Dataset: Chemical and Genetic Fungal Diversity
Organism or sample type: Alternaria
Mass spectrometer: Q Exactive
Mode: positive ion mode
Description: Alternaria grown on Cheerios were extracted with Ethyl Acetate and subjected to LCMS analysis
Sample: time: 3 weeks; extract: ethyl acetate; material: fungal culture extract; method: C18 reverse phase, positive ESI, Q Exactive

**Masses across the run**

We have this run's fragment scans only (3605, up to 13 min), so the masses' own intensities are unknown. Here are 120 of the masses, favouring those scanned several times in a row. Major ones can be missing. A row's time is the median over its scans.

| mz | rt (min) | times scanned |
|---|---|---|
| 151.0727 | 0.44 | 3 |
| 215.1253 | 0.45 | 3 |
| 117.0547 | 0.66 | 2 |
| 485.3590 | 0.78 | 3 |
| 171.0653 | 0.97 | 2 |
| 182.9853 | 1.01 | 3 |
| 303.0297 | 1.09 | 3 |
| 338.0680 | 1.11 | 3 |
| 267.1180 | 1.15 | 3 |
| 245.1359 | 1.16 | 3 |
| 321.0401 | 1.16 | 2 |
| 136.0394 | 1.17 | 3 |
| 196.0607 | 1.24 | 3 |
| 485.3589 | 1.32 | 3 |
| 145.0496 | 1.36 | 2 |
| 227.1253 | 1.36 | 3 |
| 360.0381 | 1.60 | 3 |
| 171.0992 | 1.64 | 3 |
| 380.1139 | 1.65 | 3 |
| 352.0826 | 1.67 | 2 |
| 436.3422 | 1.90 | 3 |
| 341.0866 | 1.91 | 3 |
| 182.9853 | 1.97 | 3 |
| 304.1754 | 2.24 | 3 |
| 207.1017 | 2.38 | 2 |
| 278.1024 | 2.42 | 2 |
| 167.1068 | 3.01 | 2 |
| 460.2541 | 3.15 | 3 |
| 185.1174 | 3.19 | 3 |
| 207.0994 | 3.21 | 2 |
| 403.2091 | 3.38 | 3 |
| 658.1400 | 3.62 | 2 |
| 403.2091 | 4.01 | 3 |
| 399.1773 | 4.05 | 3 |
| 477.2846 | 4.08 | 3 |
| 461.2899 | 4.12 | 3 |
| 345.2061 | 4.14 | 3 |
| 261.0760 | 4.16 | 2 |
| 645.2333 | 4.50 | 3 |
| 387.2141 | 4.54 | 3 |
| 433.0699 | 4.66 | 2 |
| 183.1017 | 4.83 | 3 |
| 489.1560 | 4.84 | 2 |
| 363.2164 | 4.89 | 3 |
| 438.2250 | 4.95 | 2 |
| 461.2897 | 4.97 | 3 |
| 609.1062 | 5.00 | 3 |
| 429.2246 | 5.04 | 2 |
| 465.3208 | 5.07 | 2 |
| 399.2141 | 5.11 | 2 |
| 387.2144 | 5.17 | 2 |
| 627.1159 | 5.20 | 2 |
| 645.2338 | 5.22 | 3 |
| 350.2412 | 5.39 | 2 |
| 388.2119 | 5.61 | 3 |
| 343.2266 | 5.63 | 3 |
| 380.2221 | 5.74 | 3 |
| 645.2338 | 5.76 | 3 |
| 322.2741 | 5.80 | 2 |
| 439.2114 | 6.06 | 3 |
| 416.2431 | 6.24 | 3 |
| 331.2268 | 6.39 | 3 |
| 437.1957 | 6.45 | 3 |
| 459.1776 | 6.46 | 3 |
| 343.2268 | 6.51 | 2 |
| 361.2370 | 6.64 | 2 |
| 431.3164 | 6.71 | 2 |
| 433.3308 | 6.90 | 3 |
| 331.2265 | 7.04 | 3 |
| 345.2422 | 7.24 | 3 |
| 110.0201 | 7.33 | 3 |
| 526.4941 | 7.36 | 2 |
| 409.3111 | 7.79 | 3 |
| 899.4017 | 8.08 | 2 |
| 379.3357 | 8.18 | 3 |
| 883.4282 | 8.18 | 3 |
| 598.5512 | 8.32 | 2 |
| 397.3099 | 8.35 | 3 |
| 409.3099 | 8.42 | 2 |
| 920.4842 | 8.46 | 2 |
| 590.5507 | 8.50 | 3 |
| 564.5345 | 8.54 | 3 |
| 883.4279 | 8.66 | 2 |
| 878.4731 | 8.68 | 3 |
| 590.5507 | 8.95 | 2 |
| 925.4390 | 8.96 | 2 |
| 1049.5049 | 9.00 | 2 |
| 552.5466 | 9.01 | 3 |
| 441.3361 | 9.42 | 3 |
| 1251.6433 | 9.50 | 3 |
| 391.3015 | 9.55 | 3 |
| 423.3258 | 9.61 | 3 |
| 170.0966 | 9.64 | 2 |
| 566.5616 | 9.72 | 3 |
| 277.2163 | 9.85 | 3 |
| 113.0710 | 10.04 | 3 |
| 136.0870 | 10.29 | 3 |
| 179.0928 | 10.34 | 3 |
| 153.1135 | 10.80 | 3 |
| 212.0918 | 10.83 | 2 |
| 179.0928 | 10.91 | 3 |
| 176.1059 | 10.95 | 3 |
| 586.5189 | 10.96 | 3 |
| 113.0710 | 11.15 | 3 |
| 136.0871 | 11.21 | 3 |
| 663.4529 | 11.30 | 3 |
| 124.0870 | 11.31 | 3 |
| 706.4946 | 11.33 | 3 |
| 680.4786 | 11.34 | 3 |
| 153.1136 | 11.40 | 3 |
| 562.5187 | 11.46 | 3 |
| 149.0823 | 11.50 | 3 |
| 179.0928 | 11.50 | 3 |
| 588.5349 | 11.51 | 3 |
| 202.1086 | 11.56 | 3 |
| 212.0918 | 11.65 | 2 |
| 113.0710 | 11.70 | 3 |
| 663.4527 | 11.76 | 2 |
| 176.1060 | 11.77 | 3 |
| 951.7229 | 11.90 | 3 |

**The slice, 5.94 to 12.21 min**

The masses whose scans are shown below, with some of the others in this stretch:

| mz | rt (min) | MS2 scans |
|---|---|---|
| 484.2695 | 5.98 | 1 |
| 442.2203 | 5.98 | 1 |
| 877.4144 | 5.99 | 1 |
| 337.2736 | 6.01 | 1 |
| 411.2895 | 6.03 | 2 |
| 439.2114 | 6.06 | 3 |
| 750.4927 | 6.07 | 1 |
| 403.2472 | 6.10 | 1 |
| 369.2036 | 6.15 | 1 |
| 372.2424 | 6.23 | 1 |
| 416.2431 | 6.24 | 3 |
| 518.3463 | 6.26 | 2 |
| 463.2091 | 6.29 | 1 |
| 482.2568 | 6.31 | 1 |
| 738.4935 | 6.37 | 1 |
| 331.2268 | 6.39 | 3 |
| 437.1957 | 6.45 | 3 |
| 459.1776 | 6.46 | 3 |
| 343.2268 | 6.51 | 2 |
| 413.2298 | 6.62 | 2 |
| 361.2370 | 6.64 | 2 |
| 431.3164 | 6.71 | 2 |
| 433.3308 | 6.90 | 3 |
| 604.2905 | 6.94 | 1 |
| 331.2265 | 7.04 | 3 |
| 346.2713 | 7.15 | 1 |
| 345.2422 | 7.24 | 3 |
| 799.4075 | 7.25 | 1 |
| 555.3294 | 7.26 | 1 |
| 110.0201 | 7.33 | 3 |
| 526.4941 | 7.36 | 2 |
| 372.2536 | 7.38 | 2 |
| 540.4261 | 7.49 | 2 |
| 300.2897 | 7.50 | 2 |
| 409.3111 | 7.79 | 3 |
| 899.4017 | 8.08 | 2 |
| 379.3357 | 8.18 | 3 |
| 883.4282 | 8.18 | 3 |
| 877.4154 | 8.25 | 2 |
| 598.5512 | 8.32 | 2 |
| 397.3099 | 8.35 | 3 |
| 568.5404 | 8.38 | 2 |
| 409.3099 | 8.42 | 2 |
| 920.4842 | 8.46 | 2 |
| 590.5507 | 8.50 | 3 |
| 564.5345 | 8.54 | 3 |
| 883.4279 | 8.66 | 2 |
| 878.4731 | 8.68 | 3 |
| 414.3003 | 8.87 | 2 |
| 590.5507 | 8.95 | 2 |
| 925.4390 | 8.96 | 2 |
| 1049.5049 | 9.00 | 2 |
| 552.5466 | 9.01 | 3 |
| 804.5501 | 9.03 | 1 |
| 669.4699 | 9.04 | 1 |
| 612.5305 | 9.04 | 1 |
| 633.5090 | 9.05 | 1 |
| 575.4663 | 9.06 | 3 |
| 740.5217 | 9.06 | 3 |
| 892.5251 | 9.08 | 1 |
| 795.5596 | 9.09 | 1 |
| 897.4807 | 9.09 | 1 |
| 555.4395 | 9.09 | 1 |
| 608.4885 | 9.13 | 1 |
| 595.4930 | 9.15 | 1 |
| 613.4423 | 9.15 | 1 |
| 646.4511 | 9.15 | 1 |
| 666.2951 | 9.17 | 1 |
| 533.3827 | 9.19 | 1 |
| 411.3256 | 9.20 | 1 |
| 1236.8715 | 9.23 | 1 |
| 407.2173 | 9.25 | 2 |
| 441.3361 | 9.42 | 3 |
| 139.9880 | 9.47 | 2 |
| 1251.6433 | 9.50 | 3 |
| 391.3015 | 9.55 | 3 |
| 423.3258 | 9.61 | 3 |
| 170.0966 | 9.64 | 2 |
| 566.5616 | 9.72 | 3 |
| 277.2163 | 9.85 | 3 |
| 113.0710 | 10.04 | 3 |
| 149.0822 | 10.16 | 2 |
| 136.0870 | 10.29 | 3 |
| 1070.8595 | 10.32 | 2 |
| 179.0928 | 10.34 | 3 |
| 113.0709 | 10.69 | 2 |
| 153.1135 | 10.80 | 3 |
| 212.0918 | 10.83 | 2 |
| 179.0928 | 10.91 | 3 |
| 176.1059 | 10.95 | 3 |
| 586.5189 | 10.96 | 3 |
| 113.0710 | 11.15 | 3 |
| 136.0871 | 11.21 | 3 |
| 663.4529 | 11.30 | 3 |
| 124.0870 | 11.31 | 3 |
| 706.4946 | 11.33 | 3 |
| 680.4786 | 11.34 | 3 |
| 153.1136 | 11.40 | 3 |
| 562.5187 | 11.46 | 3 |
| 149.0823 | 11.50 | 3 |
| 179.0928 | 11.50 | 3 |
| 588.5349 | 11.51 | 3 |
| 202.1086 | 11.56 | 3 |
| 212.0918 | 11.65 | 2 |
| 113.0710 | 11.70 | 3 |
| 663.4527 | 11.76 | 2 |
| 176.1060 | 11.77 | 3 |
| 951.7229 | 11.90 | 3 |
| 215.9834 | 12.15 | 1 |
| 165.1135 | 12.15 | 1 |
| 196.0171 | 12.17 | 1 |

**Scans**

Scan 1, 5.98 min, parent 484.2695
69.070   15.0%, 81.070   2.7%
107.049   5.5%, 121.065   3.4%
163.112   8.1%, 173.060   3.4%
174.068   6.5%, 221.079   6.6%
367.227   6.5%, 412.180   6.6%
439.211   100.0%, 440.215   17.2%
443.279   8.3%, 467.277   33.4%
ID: Neutral losses: C2H7N to 439.211. By mass alone: 163.112 C11H15O+, 107.049 C7H7O+, 69.070 C5H9+. No confident formula. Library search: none.

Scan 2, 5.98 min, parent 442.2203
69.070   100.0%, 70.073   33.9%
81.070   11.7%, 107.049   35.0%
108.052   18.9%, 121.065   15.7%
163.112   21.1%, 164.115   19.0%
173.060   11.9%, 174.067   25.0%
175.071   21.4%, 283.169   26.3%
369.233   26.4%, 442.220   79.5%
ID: By mass alone: 163.112 C11H15O+, 121.065 C8H9O+, 107.049 C7H7O+, 81.070 C6H9+, 69.070 C5H9+. No confident formula. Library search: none.

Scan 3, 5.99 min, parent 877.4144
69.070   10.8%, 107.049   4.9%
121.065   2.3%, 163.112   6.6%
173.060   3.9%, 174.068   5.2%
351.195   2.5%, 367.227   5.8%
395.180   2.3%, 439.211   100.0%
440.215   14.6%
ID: Ion C52H61O12+, likely [2M+H]+ of C26H30O6; structure open. This ion alone may not settle the call.
Peak assignments:
  439.211 = C26H31O6+
  367.227 = C24H31O3+
  163.112 = C11H15O+
  107.049 = C7H7O+
  69.070 = C5H9+

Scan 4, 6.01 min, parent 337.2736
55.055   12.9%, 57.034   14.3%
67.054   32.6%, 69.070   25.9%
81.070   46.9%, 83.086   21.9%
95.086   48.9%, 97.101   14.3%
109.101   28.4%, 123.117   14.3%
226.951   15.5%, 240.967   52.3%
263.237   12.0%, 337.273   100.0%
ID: The ion is C21H37O3+.
Peak assignments:
  337.273 = C21H37O3+ (precursor)
  263.237 = C18H31O+ loss of C3H6O2
  123.117 = C9H15+
  109.101 = C8H13+
  97.101 = C7H13+
  95.086 = C7H11+
  83.086 = C6H11+
  81.070 = C6H9+
  69.070 = C5H9+
  67.054 = C5H7+
  57.034 = C3H5O+
  55.055 = C4H7+

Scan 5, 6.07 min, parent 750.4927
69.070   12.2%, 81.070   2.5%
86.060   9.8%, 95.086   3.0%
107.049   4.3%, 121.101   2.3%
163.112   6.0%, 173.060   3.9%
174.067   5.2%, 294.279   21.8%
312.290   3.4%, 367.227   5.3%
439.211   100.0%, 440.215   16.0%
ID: By mass alone: 163.112 C11H15O+, 86.060 C4H8NO+, 69.070 C5H9+. Candidate ion formulas, none certain: C45H68NO8+ 0.26. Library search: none.

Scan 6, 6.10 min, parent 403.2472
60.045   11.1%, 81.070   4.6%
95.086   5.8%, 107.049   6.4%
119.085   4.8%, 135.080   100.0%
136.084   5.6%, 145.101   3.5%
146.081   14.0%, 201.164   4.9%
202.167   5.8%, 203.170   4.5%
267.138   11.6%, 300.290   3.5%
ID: Ion formula probably C24H35O5+.
Peak assignments:
  201.164 = C15H21+
  135.080 = C9H11O+
  119.085 = C9H11+
  107.049 = C7H7O+
  95.086 = C7H11+
  81.070 = C6H9+

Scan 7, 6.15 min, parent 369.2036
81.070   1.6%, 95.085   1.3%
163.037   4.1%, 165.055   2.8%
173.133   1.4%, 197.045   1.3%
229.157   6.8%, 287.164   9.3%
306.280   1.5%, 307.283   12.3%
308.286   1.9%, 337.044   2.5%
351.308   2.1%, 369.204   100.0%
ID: Ion C21H30NaO4+, likely [M+Na]+ of C21H30O4; structure open.
Peak assignments:
  369.204 = C21H30NaO4+ (precursor)
  287.164 = C18H23O3+ loss of C3H7NaO
  229.157 = C14H22NaO+
  173.133 = C13H17+
  165.055 = C9H9O3+
  163.037 = C7H8NaO3+
  95.085 = C7H11+
  81.070 = C6H9+

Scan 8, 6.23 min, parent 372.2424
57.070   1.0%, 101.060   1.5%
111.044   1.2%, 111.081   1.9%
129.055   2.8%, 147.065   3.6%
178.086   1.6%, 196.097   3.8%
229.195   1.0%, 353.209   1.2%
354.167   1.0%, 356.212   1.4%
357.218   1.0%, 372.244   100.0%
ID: By mass alone: 147.065 C6H11O4+, 129.055 C6H9O3+, 111.081 C7H11O+, 111.044 C6H7O2+, 101.060 C5H9O2+, 57.070 C4H9+. No confident formula. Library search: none.

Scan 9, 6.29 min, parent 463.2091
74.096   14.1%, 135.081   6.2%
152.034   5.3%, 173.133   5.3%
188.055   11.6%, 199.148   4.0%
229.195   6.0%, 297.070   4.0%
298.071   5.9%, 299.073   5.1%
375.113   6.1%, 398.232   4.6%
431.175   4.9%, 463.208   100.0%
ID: Ion formula probably C26H32NaO6+. This ion alone may not settle the call.

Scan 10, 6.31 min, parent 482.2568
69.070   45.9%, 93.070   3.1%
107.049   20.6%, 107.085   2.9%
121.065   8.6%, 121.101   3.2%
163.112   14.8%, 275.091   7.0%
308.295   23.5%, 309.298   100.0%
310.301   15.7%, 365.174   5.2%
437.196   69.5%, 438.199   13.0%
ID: By mass alone: 163.112 C11H15O+, 121.065 C8H9O+, 107.049 C7H7O+, 69.070 C5H9+. No confident formula. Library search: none.

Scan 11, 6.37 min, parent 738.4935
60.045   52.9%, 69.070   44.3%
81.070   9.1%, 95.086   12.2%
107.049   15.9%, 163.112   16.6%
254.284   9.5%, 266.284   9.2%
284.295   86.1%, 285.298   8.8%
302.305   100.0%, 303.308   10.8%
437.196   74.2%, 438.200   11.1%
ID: Candidate ion formulas, none certain: C44H68NO8+ 0.61. If right, neutral C44H67NO8, [M+H]+. Assuming C44H68NO8+: assigned product ions: 437.196 C26H29O6+, 302.305 C18H40NO2+, 284.295 C18H38NO+, 266.284 C18H36N+, 254.284 C17H36N+, 163.112 C11H15O+, 107.049 C7H7O+, 95.086 C7H11+, 81.070 C6H9+, 69.070 C5H9+, 60.045 C2H6NO+. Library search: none.

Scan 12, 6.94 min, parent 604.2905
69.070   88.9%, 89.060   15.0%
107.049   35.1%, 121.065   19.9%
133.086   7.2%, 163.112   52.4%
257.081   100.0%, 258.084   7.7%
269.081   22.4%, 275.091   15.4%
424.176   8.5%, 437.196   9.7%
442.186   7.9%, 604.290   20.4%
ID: Candidate ion formulas, none certain: C35H42NO8+ 0.70. If right, neutral C35H41NO8, [M+H]+. Assuming C35H42NO8+: fragments: 442.186 C24H28NO7+, 437.196 C26H29O6+, 424.176 C24H26NO6+, 275.091 C15H15O5+, 269.081 C16H13O4+, 257.081 C15H13O4+, 163.112 C11H15O+, 121.065 C8H9O+, 107.049 C7H7O+, 69.070 C5H9+. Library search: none.

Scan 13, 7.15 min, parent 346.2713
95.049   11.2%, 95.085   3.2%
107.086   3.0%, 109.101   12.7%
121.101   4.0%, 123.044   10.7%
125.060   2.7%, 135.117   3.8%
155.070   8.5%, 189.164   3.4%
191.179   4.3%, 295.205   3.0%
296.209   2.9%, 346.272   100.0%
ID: Ion formula probably C20H37NNaO2+. This ion alone may not settle the call.
Peak assignments:
  346.272 = C20H37NNaO2+ (precursor)
  191.179 = C14H23+
  189.164 = C14H21+
  135.117 = C10H15+
  125.060 = C7H9O2+
  123.044 = C7H7O2+
  121.101 = C9H13+
  109.101 = C8H13+
  107.086 = C8H11+
  95.085 = C7H11+
  95.049 = C6H7O+

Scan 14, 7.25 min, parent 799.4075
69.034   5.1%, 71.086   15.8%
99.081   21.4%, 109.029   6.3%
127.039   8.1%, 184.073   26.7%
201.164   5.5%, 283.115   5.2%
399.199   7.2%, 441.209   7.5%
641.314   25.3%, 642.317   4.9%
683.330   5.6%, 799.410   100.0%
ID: By mass alone: 127.039 C6H7O3+, 109.029 C6H5O2+, 99.081 C6H11O+, 71.086 C5H11+, 69.034 C4H5O+. No confident formula. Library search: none.

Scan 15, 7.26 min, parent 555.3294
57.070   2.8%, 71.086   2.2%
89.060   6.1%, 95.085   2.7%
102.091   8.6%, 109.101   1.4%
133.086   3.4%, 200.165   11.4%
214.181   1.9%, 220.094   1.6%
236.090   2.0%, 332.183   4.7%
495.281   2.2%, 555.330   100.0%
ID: Ion formula probably C31H48NaO7+. This scan alone may not settle the call.
Peak assignments:
  555.330 = C31H48NaO7+ (precursor)
  109.101 = C8H13+
  95.085 = C7H11+
  71.086 = C5H11+
  57.070 = C4H9+
Candidates for C31H48O7 [M+Na]+, with the chance of each:
  7% CC(=O)OC1CC2(C)C(CC(O)C3C4(C)CCC(O)C(C)C4CCC32C)C1=C1CCC(C(C)(C)O)OC1=O
  5% Simplifusidic acid G, CC(=O)OC1CC2(C)C(CC(O)C3C4(C)CCC(O)C(C)C4CCC32C)C1=C(CCC=C(C)CO)C(=O)O
  88% none of these

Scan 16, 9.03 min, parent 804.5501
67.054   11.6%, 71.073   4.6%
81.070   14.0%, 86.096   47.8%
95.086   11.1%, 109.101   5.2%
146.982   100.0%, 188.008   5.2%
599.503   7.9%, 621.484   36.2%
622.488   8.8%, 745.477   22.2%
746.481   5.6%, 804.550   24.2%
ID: A weak lead: PC 36:4, C44H80NO8P, [M+Na]+.
Peak assignments:
  804.550 = C44H80NNaO8P+ (precursor)
  745.477 = C41H71NaO8P+ loss of C3H9N
  599.503 = C39H67O4+
  188.008 = C4H8NNaO4P+
  146.982 = C2H5NaO4P+
  109.101 = C8H13+
  95.086 = C7H11+
  86.096 = C5H12N+
  81.070 = C6H9+
  67.054 = C5H7+

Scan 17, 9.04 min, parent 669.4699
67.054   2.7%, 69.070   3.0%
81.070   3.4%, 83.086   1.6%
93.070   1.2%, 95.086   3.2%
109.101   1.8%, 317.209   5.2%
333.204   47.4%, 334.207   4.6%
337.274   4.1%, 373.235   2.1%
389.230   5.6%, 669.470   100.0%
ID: Ion formula probably C39H66NaO7+.
Peak assignments:
  669.470 = C39H66NaO7+ (precursor)
  389.230 = C21H34NaO5+
  373.235 = C21H34NaO4+
  337.274 = C21H37O3+
  333.204 = C18H30NaO4+
  317.209 = C18H30NaO3+
  95.086 = C7H11+
  81.070 = C6H9+
  69.070 = C5H9+
  67.054 = C5H7+

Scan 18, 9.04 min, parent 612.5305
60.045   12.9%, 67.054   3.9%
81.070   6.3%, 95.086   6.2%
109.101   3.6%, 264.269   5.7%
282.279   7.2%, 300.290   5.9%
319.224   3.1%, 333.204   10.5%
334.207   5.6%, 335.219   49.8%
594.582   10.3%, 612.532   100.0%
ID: Ion formula probably C38H71NNaO3+. This ion alone may not settle the call.

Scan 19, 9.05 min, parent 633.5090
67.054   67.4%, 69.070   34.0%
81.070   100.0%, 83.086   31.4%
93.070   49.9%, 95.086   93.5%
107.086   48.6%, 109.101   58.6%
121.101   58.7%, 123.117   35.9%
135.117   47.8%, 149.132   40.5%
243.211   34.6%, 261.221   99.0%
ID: Ion formula probably C39H69O6+.
Peak assignments:
  261.221 = C18H29O+
  243.211 = C18H27+
  149.132 = C11H17+
  135.117 = C10H15+
  123.117 = C9H15+
  121.101 = C9H13+
  109.101 = C8H13+
  107.086 = C8H11+
  95.086 = C7H11+
  93.070 = C7H9+
  83.086 = C6H11+
  81.070 = C6H9+
  69.070 = C5H9+
  67.054 = C5H7+

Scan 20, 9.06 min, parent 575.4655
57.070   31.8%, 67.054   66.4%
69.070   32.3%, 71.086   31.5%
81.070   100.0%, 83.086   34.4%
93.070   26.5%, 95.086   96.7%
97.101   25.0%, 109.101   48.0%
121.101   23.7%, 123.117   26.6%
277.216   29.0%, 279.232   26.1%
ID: Ion formula probably C36H63O5+.
Peak assignments:
  279.232 = C18H31O2+
  277.216 = C18H29O2+
  123.117 = C9H15+
  121.101 = C9H13+
  109.101 = C8H13+
  97.101 = C7H13+
  95.086 = C7H11+
  93.070 = C7H9+
  83.086 = C6H11+
  81.070 = C6H9+
  71.086 = C5H11+
  69.070 = C5H9+
  67.054 = C5H7+
  57.070 = C4H9+

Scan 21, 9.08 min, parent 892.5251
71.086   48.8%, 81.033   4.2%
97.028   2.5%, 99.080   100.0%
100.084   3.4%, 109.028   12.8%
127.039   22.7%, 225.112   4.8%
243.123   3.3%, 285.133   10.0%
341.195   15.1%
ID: Ion formula probably C44H78NO17+.
Peak assignments:
  341.195 = C18H29O6+
  285.133 = C14H21O6+
  225.112 = C12H17O4+
  127.039 = C6H7O3+
  109.028 = C6H5O2+
  99.080 = C6H11O+
  81.033 = C5H5O+
  71.086 = C5H11+

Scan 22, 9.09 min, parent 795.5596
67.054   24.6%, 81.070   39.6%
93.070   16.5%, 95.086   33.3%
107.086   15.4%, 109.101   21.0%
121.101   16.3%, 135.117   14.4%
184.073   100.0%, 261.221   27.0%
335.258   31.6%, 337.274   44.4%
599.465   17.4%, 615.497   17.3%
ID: Ion formula probably C42H81N2NaO8P+. This ion alone may not settle the call.
Peak assignments:
  261.221 = C18H29O+
  135.117 = C10H15+
  121.101 = C9H13+
  109.101 = C8H13+
  107.086 = C8H11+
  95.086 = C7H11+
  93.070 = C7H9+
  81.070 = C6H9+
  67.054 = C5H7+

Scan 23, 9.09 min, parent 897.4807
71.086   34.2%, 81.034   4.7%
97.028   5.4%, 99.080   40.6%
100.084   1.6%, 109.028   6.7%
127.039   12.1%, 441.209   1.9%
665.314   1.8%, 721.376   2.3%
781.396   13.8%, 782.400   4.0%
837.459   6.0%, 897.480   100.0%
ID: Ion C44H74NaO17+, likely [M+Na]+ of C44H74O17; structure open.
Peak assignments:
  897.480 = C44H74NaO17+ (precursor)
  837.459 = C42H70NaO15+ loss of C2H4O2
  781.396 = C38H62NaO15+
  721.376 = C36H58NaO13+
  665.314 = C32H50NaO13+
  441.209 = C20H34NaO9+
  127.039 = C6H7O3+
  109.028 = C6H5O2+
  99.080 = C6H11O+
  97.028 = C5H5O2+
  81.034 = C5H5O+
  71.086 = C5H11+

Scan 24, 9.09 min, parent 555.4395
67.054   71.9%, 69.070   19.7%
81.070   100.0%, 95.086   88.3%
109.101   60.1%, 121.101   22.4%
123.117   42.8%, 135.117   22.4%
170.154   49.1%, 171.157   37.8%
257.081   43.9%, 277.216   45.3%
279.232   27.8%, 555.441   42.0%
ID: Candidate ion formulas, none certain: C36H59O4+ 0.88. Assuming C36H59O4+: fragment formulas: 279.232 C18H31O2+, 277.216 C18H29O2+, 135.117 C10H15+, 123.117 C9H15+, 121.101 C9H13+, 109.101 C8H13+, 95.086 C7H11+, 81.070 C6H9+, 69.070 C5H9+, 67.054 C5H7+. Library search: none.

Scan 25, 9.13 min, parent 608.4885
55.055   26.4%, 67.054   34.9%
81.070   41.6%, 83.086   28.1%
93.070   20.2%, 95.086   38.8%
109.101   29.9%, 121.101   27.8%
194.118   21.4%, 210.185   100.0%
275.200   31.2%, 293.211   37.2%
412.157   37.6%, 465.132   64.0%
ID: Ion formula probably C36H66NO6+. This ion alone may not settle the call.
Peak assignments:
  293.211 = C18H29O3+
  275.200 = C18H27O2+
  210.185 = C13H24NO+
  194.118 = C11H16NO2+
  121.101 = C9H13+
  109.101 = C8H13+
  95.086 = C7H11+
  93.070 = C7H9+
  83.086 = C6H11+
  81.070 = C6H9+
  67.054 = C5H7+
  55.055 = C4H7+

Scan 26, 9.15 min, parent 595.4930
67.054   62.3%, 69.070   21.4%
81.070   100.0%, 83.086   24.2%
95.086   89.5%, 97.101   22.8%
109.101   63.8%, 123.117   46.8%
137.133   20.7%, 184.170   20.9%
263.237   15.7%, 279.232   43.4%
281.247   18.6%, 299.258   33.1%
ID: Ion formula probably C36H67O6+.
Peak assignments:
  299.258 = C18H35O3+
  281.247 = C18H33O2+
  279.232 = C18H31O2+
  263.237 = C18H31O+
  137.133 = C10H17+
  123.117 = C9H15+
  109.101 = C8H13+
  97.101 = C7H13+
  95.086 = C7H11+
  83.086 = C6H11+
  81.070 = C6H9+
  69.070 = C5H9+
  67.054 = C5H7+

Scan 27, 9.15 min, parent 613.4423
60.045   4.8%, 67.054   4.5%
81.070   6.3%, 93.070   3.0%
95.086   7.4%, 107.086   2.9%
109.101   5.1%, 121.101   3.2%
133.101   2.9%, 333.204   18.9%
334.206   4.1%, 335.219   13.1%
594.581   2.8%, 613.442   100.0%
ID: Ion formula probably C36H62NaO6+. This scan alone may not settle the call.
Peak assignments:
  613.442 = C36H62NaO6+ (precursor)
  335.219 = C18H32NaO4+
  333.204 = C18H30NaO4+
  133.101 = C10H13+
  121.101 = C9H13+
  109.101 = C8H13+
  107.086 = C8H11+
  95.086 = C7H11+
  93.070 = C7H9+
  81.070 = C6H9+
  67.054 = C5H7+

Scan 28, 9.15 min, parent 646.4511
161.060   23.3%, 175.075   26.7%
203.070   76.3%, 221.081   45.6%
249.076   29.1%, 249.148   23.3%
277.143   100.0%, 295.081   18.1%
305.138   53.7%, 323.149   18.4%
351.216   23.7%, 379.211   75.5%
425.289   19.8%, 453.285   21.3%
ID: No confident formula. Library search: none.

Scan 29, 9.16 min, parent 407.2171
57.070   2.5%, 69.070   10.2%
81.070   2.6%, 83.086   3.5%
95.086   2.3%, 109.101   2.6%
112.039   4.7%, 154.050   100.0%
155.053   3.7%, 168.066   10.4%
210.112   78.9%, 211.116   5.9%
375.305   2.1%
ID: By mass alone: 168.066 C8H10NO3+, 154.050 C7H8NO3+, 69.070 C5H9+. Candidate ion formulas, none certain: C21H31N2O6+ 0.44. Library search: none.

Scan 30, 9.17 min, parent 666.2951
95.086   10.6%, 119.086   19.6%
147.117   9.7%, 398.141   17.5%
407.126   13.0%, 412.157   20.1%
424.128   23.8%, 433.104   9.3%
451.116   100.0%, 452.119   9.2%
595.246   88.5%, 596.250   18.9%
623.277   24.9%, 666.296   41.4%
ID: By mass alone: 147.117 C11H15+, 119.086 C9H11+, 95.086 C7H11+. No confident formula. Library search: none.

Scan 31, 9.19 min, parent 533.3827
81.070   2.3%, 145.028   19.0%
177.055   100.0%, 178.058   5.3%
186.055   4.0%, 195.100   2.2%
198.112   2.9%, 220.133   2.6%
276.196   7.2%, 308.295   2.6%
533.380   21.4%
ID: Ion formula probably C32H53O6+. This scan alone may not settle the call.
Peak assignments:
  533.380 = C32H53O6+ (precursor)
  177.055 = C10H9O3+
  145.028 = C9H5O2+

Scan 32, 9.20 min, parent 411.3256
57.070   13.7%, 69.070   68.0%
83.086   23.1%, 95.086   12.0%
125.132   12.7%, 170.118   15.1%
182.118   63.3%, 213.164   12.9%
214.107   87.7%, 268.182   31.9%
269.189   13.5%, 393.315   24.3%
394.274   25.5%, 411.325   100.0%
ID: The ion is C28H43O2+. Likely class: Steroids and steroid derivatives. This scan alone may not settle the call.
Peak assignments:
  411.325 = C28H43O2+ (precursor)
  393.315 = C28H41O+ loss of H2O
  269.189 = C19H25O+
  268.182 = C19H24O+•
  213.164 = C16H21+
  125.132 = C9H17+
  95.086 = C7H11+
  83.086 = C6H11+
  69.070 = C5H9+
  57.070 = C4H9+
Candidates for C28H44O3 [M+H-H2O]+, with the chance of each:
  8% Ergosterol peroxide, CC(C)C(C)C=CC(C)C1CCC2C1(C)CCC1C23C=CC2(CC(O)CCC12C)OO3
  4% CC(C)C(C)C=CC(C)C1CCC2C(=CC3OOCC4=C3CC(O)CC4)CCCC21C
  88% none of these

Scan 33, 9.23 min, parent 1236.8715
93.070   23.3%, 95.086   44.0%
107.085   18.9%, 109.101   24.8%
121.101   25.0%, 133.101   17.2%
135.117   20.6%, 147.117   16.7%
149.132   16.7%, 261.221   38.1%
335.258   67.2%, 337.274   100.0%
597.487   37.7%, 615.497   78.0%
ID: By mass alone: 149.132 C11H17+, 147.117 C11H15+, 135.117 C10H15+, 133.101 C10H13+, 121.101 C9H13+, 109.101 C8H13+, 107.085 C8H11+, 95.086 C7H11+, 93.070 C7H9+. No confident formula. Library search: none.

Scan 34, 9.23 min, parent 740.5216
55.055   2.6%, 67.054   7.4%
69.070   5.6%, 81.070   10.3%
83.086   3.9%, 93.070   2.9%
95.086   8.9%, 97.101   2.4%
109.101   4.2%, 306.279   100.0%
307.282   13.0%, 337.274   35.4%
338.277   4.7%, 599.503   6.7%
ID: Ion C41H75NO8P+, likely [M+H]+ of C41H74NO8P; structure open.
Peak assignments:
  599.503 = C39H67O4+
  337.274 = C21H37O3+
  306.279 = C20H36NO+
  109.101 = C8H13+
  95.086 = C7H11+
  81.070 = C6H9+
  69.070 = C5H9+
  67.054 = C5H7+

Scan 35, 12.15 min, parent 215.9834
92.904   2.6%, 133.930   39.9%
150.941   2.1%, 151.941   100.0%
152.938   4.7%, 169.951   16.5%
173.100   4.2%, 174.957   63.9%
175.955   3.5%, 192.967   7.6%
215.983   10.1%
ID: Reads as inorganic or metal-containing ion.

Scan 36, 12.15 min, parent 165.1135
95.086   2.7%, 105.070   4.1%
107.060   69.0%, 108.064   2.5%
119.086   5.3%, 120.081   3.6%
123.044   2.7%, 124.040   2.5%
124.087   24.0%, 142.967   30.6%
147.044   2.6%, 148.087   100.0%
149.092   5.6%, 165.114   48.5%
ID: Ion C8H13N4+, likely [M+H]+ of C8H12N4; structure open.
Peak assignments:
  165.114 = C8H13N4+ (precursor)
  148.087 = C8H10N3+ loss of NH3
  124.087 = C6H10N3+ loss of C2H3N
  107.060 = C6H7N2+ loss of C2H6N2
Candidates for C8H12N4 [M+H]+, with the chance of each:
  13% 5-ethanimidoyl-2,6-dimethylpyrimidin-4-amine, CC(=N)c1c(C)nc(C)nc1N
  87% none of these

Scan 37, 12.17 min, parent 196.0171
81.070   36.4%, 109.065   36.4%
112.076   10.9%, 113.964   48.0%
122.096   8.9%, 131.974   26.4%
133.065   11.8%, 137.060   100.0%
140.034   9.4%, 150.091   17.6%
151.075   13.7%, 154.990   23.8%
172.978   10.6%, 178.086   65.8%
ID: Reads as inorganic or metal-containing ion. This scan alone may not settle the call.

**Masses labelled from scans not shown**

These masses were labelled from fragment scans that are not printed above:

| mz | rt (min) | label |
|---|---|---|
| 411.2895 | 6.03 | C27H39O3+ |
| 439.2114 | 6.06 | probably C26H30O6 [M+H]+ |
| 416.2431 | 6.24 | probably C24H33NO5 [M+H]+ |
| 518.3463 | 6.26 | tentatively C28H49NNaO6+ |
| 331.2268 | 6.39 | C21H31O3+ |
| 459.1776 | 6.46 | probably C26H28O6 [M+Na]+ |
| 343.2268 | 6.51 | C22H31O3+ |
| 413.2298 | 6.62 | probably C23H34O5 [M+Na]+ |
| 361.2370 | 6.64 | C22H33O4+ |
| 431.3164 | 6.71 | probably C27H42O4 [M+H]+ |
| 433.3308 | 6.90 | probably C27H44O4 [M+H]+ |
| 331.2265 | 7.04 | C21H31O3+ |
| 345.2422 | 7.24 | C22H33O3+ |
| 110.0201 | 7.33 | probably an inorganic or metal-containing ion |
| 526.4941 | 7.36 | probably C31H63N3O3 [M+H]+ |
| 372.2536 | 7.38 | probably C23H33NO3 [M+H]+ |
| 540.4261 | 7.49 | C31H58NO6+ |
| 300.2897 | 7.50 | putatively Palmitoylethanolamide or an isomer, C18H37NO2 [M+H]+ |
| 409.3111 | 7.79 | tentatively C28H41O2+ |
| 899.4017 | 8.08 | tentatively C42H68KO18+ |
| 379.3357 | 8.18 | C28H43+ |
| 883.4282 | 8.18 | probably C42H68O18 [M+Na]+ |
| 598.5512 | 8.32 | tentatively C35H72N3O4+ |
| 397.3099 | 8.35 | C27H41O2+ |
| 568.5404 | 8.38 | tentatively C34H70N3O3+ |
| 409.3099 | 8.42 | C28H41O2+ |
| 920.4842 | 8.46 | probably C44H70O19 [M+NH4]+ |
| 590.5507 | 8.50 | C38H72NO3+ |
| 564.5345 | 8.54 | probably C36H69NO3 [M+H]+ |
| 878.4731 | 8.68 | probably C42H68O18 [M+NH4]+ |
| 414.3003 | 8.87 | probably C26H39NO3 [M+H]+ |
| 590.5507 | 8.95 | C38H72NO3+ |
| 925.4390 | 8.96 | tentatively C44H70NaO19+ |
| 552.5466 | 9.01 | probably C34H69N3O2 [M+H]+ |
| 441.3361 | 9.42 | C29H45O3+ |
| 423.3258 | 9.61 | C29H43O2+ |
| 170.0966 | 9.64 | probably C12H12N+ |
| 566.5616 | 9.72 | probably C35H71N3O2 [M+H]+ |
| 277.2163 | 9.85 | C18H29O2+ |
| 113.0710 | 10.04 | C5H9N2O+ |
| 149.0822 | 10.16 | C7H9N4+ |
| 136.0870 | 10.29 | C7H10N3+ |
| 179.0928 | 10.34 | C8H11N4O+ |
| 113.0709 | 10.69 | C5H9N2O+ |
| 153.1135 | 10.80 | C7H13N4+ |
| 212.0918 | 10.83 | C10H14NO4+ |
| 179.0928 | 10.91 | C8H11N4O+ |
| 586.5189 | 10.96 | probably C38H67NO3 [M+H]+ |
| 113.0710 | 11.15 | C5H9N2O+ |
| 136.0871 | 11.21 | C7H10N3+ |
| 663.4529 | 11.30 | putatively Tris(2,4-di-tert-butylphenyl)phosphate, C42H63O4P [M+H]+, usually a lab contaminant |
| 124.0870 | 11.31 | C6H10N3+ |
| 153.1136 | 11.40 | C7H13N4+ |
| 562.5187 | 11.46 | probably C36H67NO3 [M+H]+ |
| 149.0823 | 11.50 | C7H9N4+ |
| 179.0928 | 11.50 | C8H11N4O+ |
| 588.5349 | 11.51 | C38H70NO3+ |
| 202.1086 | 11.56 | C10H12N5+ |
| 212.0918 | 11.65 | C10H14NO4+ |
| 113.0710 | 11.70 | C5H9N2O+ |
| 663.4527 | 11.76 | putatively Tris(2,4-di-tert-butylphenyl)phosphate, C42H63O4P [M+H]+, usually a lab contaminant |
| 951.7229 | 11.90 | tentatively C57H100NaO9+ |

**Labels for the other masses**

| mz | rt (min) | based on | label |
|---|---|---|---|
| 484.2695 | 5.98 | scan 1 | no label |
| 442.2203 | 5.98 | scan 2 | no label |
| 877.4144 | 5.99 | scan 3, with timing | probably [2M+H]+ of the molecule that gives 439.2114 (C26H30O6) |
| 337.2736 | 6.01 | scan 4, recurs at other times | C21H37O3+ (perhaps background, or a peak's tail) |
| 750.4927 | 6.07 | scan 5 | no label |
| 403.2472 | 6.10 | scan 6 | tentatively C24H35O5+ |
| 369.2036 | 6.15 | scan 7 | probably C21H30O4 [M+Na]+ |
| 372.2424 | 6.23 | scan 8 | no label |
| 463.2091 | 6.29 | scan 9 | tentatively C26H32NaO6+ |
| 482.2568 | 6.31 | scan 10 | no label |
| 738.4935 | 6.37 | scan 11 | no label |
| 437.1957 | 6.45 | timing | probably [M+H]+ of the molecule that gives 459.1776 (C26H28O6) |
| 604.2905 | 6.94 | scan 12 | no label |
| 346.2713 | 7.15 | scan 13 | tentatively C20H37NNaO2+ |
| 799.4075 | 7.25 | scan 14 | no label |
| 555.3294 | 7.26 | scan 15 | tentatively C31H48NaO7+ |
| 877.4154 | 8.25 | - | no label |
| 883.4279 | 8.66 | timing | probably [M+Na]+ of the molecule that gives 878.4731 (C42H68O18) |
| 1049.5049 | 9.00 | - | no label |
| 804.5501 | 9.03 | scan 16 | tentatively PC 36:4, C44H80NO8P [M+Na]+ |
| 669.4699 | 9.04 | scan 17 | tentatively C39H66NaO7+ |
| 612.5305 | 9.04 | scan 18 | tentatively C38H71NNaO3+ |
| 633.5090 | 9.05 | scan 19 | tentatively C39H69O6+ |
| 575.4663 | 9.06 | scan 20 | tentatively C36H63O5+ |
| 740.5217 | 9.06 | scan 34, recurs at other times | probably C41H74NO8P [M+H]+ (perhaps background, or a peak's tail) |
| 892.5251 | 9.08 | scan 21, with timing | probably [M+NH4]+ of the molecule that gives 897.4807 (C44H74O17) |
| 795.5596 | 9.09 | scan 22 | tentatively C42H81N2NaO8P+ |
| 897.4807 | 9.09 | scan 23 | probably C44H74O17 [M+Na]+ |
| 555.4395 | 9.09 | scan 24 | no label |
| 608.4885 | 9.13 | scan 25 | tentatively C36H66NO6+ |
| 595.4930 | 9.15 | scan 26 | tentatively C36H67O6+ |
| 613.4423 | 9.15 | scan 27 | tentatively C36H62NaO6+ |
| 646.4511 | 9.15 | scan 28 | no label |
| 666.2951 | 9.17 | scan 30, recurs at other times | no label (perhaps background, or a peak's tail) |
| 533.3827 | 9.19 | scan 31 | tentatively C32H53O6+ |
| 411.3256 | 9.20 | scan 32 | probably C28H43O2+ |
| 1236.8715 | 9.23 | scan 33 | no label |
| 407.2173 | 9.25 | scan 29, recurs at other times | no label (perhaps background, or a peak's tail) |
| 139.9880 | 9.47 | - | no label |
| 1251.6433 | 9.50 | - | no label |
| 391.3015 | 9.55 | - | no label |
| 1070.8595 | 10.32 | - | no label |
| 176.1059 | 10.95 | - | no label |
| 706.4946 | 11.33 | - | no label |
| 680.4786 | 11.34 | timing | probably [M+NH4]+ of the molecule that gives 663.4529 (putatively Tris(2,4-di-tert-butylphenyl)phosphate), usually a lab contaminant |
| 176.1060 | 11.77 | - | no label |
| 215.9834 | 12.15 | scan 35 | probably an inorganic or metal-containing ion |
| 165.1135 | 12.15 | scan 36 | probably C8H12N4 [M+H]+ |
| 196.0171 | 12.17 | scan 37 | probably an inorganic or metal-containing ion |

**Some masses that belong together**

- At 6.06 min, 2 masses probably come from one molecule, C26H30O6: 439.2114 [M+H]+ and 877.4144 [2M+H]+.
- At 6.46 min, 2 masses probably come from one molecule, C26H28O6: 459.1776 [M+Na]+ and 437.1957 [M+H]+.
- At 8.68 min, 2 masses probably come from one molecule, C42H68O18: 878.4731 [M+NH4]+ and 883.4279 [M+Na]+.
- At 9.09 min, 2 masses probably come from one molecule, C44H74O17: 897.4807 [M+Na]+ and 892.5251 [M+NH4]+.
- At 11.30 min, 2 masses probably come from one molecule, putatively Tris(2,4-di-tert-butylphenyl)phosphate (C42H63O4P), usually a lab contaminant: 663.4529 [M+H]+ and 680.4786 [M+NH4]+.